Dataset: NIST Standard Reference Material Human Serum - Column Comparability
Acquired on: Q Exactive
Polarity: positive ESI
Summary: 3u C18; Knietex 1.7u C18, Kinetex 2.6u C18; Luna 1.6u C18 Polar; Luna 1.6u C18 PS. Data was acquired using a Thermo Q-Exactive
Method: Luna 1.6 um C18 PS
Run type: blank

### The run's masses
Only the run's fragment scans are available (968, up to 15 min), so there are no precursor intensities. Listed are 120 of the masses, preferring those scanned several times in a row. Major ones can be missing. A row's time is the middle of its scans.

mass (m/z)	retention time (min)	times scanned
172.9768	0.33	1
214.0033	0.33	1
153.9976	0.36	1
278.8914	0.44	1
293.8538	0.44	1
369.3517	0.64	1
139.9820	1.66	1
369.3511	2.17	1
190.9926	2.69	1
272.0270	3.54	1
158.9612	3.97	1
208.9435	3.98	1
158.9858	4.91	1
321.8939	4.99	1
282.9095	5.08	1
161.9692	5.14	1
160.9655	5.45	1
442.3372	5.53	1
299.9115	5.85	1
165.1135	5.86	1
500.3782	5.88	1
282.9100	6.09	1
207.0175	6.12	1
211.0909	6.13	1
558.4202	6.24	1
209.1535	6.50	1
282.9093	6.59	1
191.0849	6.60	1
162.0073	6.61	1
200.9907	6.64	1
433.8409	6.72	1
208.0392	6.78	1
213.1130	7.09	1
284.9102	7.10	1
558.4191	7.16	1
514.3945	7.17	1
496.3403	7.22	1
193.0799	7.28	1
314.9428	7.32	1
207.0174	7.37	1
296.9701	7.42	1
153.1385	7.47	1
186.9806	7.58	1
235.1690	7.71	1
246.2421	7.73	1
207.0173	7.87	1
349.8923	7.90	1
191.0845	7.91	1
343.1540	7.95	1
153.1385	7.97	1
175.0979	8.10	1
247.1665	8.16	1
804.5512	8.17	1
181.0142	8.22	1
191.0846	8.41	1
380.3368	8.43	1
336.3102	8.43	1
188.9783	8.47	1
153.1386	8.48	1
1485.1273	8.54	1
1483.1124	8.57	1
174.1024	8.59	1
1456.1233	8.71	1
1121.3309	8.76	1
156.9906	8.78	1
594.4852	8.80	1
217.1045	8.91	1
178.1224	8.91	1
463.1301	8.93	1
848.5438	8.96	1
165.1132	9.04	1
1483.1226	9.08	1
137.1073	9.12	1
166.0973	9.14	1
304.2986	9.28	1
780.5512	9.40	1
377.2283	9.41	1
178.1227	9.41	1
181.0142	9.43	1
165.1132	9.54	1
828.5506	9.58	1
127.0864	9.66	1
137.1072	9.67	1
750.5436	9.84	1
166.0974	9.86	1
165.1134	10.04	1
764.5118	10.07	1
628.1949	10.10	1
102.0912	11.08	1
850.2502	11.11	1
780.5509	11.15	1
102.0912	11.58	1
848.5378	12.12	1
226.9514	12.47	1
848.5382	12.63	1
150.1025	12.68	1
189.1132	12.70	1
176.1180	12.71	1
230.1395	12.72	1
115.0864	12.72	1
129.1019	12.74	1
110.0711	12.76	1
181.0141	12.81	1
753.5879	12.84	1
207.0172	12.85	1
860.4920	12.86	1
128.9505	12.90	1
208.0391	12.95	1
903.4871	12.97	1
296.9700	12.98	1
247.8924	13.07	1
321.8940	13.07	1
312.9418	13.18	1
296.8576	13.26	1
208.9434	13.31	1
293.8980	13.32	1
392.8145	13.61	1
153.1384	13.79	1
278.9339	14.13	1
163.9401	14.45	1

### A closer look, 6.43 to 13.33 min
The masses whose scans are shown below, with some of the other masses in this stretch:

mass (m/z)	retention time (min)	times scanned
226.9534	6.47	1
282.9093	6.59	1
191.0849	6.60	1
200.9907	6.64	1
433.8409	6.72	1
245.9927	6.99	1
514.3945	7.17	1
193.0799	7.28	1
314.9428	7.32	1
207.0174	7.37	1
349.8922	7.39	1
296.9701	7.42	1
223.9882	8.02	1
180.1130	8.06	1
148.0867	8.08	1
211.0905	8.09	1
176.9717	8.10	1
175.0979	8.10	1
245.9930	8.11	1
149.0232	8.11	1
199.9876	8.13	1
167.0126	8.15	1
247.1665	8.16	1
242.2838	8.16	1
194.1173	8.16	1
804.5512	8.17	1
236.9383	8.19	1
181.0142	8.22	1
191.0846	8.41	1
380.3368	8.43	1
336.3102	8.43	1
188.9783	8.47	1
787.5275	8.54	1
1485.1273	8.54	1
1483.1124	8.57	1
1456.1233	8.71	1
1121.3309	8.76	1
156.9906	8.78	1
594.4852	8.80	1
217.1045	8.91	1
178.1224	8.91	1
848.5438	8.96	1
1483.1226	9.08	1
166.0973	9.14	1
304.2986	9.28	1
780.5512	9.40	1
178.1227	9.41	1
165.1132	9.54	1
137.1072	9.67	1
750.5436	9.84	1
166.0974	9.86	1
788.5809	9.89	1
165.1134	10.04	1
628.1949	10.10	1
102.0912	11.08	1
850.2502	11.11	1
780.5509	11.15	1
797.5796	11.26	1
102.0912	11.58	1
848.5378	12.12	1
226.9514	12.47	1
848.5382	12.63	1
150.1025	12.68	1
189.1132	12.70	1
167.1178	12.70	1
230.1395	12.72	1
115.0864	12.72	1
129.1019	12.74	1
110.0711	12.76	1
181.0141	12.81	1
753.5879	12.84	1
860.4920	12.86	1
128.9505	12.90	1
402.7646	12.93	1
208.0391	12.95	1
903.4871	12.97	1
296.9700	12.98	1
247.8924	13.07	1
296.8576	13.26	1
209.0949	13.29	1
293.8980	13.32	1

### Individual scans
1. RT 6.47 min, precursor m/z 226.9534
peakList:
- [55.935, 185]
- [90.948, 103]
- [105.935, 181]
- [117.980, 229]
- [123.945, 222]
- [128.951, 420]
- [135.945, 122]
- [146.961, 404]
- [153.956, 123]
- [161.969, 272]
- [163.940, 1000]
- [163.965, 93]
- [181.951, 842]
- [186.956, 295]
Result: Likely salt cluster ion.

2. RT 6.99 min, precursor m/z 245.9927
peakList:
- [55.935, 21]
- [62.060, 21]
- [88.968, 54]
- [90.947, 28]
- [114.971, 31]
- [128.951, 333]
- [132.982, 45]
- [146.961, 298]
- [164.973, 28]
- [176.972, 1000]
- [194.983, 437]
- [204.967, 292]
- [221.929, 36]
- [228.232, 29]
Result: Likely inorganic or metal-containing ion.

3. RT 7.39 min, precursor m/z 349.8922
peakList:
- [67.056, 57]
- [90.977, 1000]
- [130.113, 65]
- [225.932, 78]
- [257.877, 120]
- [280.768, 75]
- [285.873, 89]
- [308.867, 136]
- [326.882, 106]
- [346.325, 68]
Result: Likely inorganic or metal-containing ion.

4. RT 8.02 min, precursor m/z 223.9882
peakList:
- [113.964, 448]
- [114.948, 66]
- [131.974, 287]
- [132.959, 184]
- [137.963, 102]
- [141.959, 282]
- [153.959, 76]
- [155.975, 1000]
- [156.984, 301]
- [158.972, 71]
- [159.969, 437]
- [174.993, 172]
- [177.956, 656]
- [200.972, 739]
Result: Likely inorganic or metal-containing ion.

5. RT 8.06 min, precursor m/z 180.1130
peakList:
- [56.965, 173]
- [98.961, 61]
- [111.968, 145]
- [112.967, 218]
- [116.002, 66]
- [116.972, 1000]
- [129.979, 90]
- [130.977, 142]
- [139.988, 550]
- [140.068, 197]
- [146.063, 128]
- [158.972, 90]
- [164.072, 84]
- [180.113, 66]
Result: Best ion formula, uncertain: C9H14N3O+. This ion alone may not settle the call. Some main peaks are unassigned, so the spectrum may be mixed.

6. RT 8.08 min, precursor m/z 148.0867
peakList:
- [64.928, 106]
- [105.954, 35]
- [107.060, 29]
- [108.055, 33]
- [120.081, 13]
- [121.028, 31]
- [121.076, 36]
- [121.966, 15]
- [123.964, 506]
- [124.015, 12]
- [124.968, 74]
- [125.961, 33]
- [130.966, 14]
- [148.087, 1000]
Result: Ion C8H10N3+, likely [M+H]+ of C8H9N3; structure open.

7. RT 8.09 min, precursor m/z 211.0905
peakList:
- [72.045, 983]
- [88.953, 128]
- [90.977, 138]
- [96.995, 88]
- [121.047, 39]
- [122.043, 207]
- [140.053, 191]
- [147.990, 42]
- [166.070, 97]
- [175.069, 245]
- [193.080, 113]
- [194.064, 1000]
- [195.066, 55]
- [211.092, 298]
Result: Losses from the precursor: NH3 to 194.064, H2O to 193.080. Ranked ion formulas (unconfirmed): C10H15N2OS+ 0.57. Top candidate: [M+H]+ of C10H14N2OS. If C10H15N2OS+: peaks explained: 194.064 C10H12NOS+, 193.080 C10H13N2S+, 140.053 C7H10NS+, 72.045 C3H6NO+. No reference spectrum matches.

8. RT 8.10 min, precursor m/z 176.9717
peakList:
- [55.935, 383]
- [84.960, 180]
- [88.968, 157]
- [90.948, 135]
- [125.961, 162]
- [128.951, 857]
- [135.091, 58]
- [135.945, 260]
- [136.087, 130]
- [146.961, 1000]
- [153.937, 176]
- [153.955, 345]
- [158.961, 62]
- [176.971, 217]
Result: Likely inorganic or metal-containing ion.

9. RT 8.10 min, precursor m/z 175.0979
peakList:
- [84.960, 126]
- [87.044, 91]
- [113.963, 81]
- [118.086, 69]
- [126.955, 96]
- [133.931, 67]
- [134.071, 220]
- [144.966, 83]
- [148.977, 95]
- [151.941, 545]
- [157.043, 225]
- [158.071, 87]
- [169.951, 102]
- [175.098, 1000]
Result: The ion is C9H11N4+. A better scan would help confirm this.

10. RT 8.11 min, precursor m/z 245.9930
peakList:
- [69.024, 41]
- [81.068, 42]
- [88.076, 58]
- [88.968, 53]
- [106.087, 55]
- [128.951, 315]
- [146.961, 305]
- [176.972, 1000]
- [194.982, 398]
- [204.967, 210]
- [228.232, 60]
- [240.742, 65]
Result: Likely inorganic or metal-containing ion.

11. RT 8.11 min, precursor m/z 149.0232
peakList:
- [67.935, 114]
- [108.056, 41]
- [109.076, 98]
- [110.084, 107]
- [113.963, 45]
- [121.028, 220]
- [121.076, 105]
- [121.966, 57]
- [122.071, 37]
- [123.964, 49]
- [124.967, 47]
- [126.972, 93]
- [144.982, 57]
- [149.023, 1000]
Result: Best ion formula, uncertain: C8H5O3+.

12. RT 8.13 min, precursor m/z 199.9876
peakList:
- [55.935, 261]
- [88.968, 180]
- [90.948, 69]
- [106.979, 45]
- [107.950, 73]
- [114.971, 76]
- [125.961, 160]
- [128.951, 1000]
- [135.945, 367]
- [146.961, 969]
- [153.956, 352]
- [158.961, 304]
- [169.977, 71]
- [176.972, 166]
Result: Likely inorganic or metal-containing ion.

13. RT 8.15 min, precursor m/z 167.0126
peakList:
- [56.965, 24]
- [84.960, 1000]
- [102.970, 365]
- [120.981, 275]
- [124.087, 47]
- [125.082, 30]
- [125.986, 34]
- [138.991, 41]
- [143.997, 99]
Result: Likely inorganic or metal-containing ion.

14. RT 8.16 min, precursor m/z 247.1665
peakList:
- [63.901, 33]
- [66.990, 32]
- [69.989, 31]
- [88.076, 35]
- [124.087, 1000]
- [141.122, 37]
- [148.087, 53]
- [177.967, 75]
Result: Best ion formula, uncertain: C12H19N6+. A better scan would help confirm this.
Peak formulas, by exact mass: 148.087 C8H10N3+ loss of C4H9N3 | 124.087 C6H10N3+

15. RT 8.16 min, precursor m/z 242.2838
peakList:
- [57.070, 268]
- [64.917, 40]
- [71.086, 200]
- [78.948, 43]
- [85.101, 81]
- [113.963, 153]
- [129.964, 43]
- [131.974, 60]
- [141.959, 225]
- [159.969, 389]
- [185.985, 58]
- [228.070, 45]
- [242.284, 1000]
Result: The ion is C16H36N+. A better scan would help confirm this.

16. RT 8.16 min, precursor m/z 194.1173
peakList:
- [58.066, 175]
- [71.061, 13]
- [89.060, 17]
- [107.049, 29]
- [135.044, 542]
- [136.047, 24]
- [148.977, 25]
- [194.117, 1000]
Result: Ion C11H16NO2+, likely [M]+ of C11H16NO2; structure open.
Peak formulas, by exact mass: 194.117 precursor | 135.044 C8H7O2+ loss of C3H9N | 107.049 C7H7O+ loss of C4H9NO | 58.066 C3H8N+
Possible structures for C11H16NO2 [M]+ (probability): 0.56 (4-carboxyphenyl)methyl-trimethylazanium, C[N+](C)(C)Cc1ccc(C(=O)O)cc1 | 0.06 (3-carboxyphenyl)methyl-trimethylazanium, C[N+](C)(C)Cc1cccc(C(=O)O)c1 | 0.38 something else

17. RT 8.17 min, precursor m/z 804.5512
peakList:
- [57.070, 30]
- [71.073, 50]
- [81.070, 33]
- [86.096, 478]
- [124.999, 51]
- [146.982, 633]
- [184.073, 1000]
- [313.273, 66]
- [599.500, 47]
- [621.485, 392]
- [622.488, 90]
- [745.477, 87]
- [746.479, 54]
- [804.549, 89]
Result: Best ion formula, uncertain: C44H80NNaO8P+. Likely class: Glycerophospholipids.
Peak formulas, by exact mass: 804.549 precursor | 745.477 C41H71NaO8P+ loss of C3H9N | 599.500 C37H68NaO4+ | 313.273 C19H37O3+ | 146.982 C2H5NaO4P+ | 86.096 C5H12N+

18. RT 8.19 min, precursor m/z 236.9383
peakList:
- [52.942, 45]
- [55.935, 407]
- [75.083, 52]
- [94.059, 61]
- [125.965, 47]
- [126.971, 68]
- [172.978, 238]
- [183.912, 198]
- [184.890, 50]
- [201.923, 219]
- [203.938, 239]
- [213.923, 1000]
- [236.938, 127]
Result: Likely inorganic or metal-containing ion.

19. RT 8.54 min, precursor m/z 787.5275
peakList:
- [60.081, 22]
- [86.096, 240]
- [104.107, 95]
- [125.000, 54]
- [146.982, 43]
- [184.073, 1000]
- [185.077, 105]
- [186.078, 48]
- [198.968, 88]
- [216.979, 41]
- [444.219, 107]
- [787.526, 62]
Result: No formula scored well. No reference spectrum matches.

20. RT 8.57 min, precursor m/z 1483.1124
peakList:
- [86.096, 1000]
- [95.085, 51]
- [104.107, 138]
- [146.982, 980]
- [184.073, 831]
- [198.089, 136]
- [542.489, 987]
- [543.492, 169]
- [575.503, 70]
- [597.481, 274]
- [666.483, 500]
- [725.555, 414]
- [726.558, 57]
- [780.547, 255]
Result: No formula scored well. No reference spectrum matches.

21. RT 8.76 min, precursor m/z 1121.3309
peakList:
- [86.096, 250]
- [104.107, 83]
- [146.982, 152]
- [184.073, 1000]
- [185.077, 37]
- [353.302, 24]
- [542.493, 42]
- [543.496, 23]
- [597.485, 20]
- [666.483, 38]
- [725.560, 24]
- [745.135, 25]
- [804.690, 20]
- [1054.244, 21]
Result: No formula scored well. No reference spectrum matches.

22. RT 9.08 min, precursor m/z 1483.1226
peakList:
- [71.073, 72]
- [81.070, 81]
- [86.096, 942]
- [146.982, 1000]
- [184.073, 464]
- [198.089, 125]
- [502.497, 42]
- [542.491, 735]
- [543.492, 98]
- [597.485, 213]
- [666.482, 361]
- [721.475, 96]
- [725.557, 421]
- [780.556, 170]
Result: No formula scored well. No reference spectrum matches.

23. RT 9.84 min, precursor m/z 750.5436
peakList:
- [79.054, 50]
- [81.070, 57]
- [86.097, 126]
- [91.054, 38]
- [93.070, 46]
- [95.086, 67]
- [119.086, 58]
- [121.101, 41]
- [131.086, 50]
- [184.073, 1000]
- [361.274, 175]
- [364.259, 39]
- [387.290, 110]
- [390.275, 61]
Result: Best ion formula, uncertain: C43H77NO7P+. Likely class: Glycerophospholipids.
Peak formulas, by exact mass: 390.275 C20H41NO4P+ | 387.290 C25H39O3+ | 361.274 C23H37O3+ | 184.073 C5H15NO4P+ | 131.086 C10H11+ | 121.101 C9H13+ | 119.086 C9H11+ | 95.086 C7H11+ | 93.070 C7H9+ | 86.097 C5H12N+ | 81.070 C6H9+ | 79.054 C6H7+

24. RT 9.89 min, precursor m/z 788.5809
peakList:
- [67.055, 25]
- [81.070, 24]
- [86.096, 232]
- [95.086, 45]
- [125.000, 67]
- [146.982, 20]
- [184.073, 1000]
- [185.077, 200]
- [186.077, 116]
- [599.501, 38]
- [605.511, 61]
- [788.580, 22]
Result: Best ion formula, uncertain: C43H83NO9P+.
Peak formulas, by exact mass: 788.580 precursor | 605.511 C38H69O5+ | 184.073 C5H15NO4P+ | 125.000 C2H6O4P+ | 95.086 C7H11+ | 86.096 C5H12N+

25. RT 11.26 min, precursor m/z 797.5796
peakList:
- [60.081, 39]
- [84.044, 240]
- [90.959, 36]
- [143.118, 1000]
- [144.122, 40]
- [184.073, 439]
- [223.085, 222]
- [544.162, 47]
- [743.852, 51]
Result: Tentatively the lipid PC 36:5 (C44H78NO8P, [M+NH4]+).
Peak formulas, by exact mass: 223.085 C7H16N2O4P+ | 184.073 C5H15NO4P+ | 143.118 C7H15N2O+ | 84.044 C4H6NO+

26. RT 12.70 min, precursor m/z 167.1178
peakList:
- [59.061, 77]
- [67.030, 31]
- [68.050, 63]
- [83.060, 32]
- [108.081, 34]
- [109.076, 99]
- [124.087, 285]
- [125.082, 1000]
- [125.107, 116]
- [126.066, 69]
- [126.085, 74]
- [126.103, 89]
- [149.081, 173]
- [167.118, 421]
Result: Best ion formula, uncertain: C9H15N2O+. The call may need more than this one scan.

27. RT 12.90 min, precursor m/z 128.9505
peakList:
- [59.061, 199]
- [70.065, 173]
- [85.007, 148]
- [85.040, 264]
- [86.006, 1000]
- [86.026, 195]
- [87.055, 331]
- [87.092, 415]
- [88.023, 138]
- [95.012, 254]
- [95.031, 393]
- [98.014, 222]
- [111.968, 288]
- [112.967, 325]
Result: No formula scored well. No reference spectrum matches.

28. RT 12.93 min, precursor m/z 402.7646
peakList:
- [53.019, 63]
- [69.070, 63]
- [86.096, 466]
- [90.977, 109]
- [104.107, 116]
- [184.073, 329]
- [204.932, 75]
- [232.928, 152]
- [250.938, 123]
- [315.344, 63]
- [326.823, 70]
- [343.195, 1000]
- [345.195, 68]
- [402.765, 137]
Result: No formula scored well. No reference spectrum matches.

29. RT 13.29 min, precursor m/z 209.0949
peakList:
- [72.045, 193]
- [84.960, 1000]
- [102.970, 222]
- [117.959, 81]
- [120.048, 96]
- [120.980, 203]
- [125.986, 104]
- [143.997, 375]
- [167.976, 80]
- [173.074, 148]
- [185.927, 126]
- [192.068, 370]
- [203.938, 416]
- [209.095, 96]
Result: Losses from the precursor: NH3 to 192.068, 2 H2O to 173.074. No formula scored well. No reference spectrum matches.

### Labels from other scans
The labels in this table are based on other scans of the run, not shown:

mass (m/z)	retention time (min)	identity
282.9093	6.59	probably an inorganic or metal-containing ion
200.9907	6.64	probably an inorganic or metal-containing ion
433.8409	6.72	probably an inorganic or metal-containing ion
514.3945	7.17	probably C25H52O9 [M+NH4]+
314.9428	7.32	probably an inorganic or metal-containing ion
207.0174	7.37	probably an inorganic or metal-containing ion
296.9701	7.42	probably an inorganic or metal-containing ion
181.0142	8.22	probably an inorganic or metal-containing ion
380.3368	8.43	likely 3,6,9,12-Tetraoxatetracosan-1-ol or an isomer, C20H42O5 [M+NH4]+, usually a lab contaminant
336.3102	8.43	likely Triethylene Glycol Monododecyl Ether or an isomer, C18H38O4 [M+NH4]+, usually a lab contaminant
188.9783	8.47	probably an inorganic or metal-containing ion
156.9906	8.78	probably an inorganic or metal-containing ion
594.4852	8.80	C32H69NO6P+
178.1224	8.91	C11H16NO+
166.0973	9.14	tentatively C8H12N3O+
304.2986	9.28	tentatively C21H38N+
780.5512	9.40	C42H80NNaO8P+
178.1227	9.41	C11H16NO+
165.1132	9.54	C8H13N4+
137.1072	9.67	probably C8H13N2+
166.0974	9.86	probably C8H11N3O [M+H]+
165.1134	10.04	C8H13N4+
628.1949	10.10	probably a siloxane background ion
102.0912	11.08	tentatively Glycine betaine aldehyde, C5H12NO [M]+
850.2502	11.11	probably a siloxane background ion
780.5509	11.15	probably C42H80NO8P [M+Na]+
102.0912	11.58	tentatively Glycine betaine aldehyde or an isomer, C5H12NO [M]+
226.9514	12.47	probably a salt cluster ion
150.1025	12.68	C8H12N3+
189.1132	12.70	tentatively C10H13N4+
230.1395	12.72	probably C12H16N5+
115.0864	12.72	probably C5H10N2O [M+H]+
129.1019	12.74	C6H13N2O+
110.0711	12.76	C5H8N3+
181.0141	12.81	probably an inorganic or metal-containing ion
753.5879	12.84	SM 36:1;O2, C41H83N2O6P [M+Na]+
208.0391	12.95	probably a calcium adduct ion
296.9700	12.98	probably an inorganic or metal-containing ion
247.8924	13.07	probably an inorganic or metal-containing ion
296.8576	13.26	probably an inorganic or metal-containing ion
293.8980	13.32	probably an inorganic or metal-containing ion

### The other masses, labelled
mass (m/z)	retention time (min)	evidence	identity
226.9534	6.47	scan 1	probably a salt cluster ion
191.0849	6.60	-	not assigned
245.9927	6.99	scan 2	probably an inorganic or metal-containing ion
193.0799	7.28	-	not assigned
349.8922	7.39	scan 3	probably an inorganic or metal-containing ion
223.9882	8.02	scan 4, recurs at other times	probably an inorganic or metal-containing ion (perhaps background, or a peak's tail)
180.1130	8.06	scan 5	tentatively C9H14N3O+ (the spectrum may be mixed)
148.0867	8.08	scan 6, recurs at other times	probably C8H9N3 [M+H]+ (perhaps background, or a peak's tail)
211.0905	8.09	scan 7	not assigned
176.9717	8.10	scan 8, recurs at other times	probably an inorganic or metal-containing ion (perhaps background, or a peak's tail)
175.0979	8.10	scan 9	probably C9H11N4+
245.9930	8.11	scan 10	probably an inorganic or metal-containing ion
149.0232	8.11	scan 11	tentatively C8H5O3+
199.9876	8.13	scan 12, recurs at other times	probably an inorganic or metal-containing ion (perhaps background, or a peak's tail)
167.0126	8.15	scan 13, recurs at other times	probably an inorganic or metal-containing ion (perhaps background, or a peak's tail)
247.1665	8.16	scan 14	tentatively C12H19N6+
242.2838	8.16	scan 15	probably C16H36N+
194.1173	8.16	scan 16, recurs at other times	probably C11H16NO2 [M]+ (perhaps background, or a peak's tail)
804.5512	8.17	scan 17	tentatively C44H80NNaO8P+
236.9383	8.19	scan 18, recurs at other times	probably an inorganic or metal-containing ion (perhaps background, or a peak's tail)
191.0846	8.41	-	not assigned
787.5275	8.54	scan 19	not assigned
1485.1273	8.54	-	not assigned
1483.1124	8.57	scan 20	not assigned
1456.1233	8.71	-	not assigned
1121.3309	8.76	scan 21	not assigned
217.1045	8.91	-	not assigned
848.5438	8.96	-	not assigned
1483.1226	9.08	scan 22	not assigned
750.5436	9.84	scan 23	tentatively C43H77NO7P+
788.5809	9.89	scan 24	tentatively C43H83NO9P+
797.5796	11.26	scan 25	tentatively PC 36:5, C44H78NO8P [M+NH4]+
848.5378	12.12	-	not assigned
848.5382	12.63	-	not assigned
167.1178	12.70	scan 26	tentatively C9H15N2O+
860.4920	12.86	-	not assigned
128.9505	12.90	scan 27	not assigned
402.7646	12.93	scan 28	not assigned
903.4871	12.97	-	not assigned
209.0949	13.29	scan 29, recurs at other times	not assigned (perhaps background, or a peak's tail)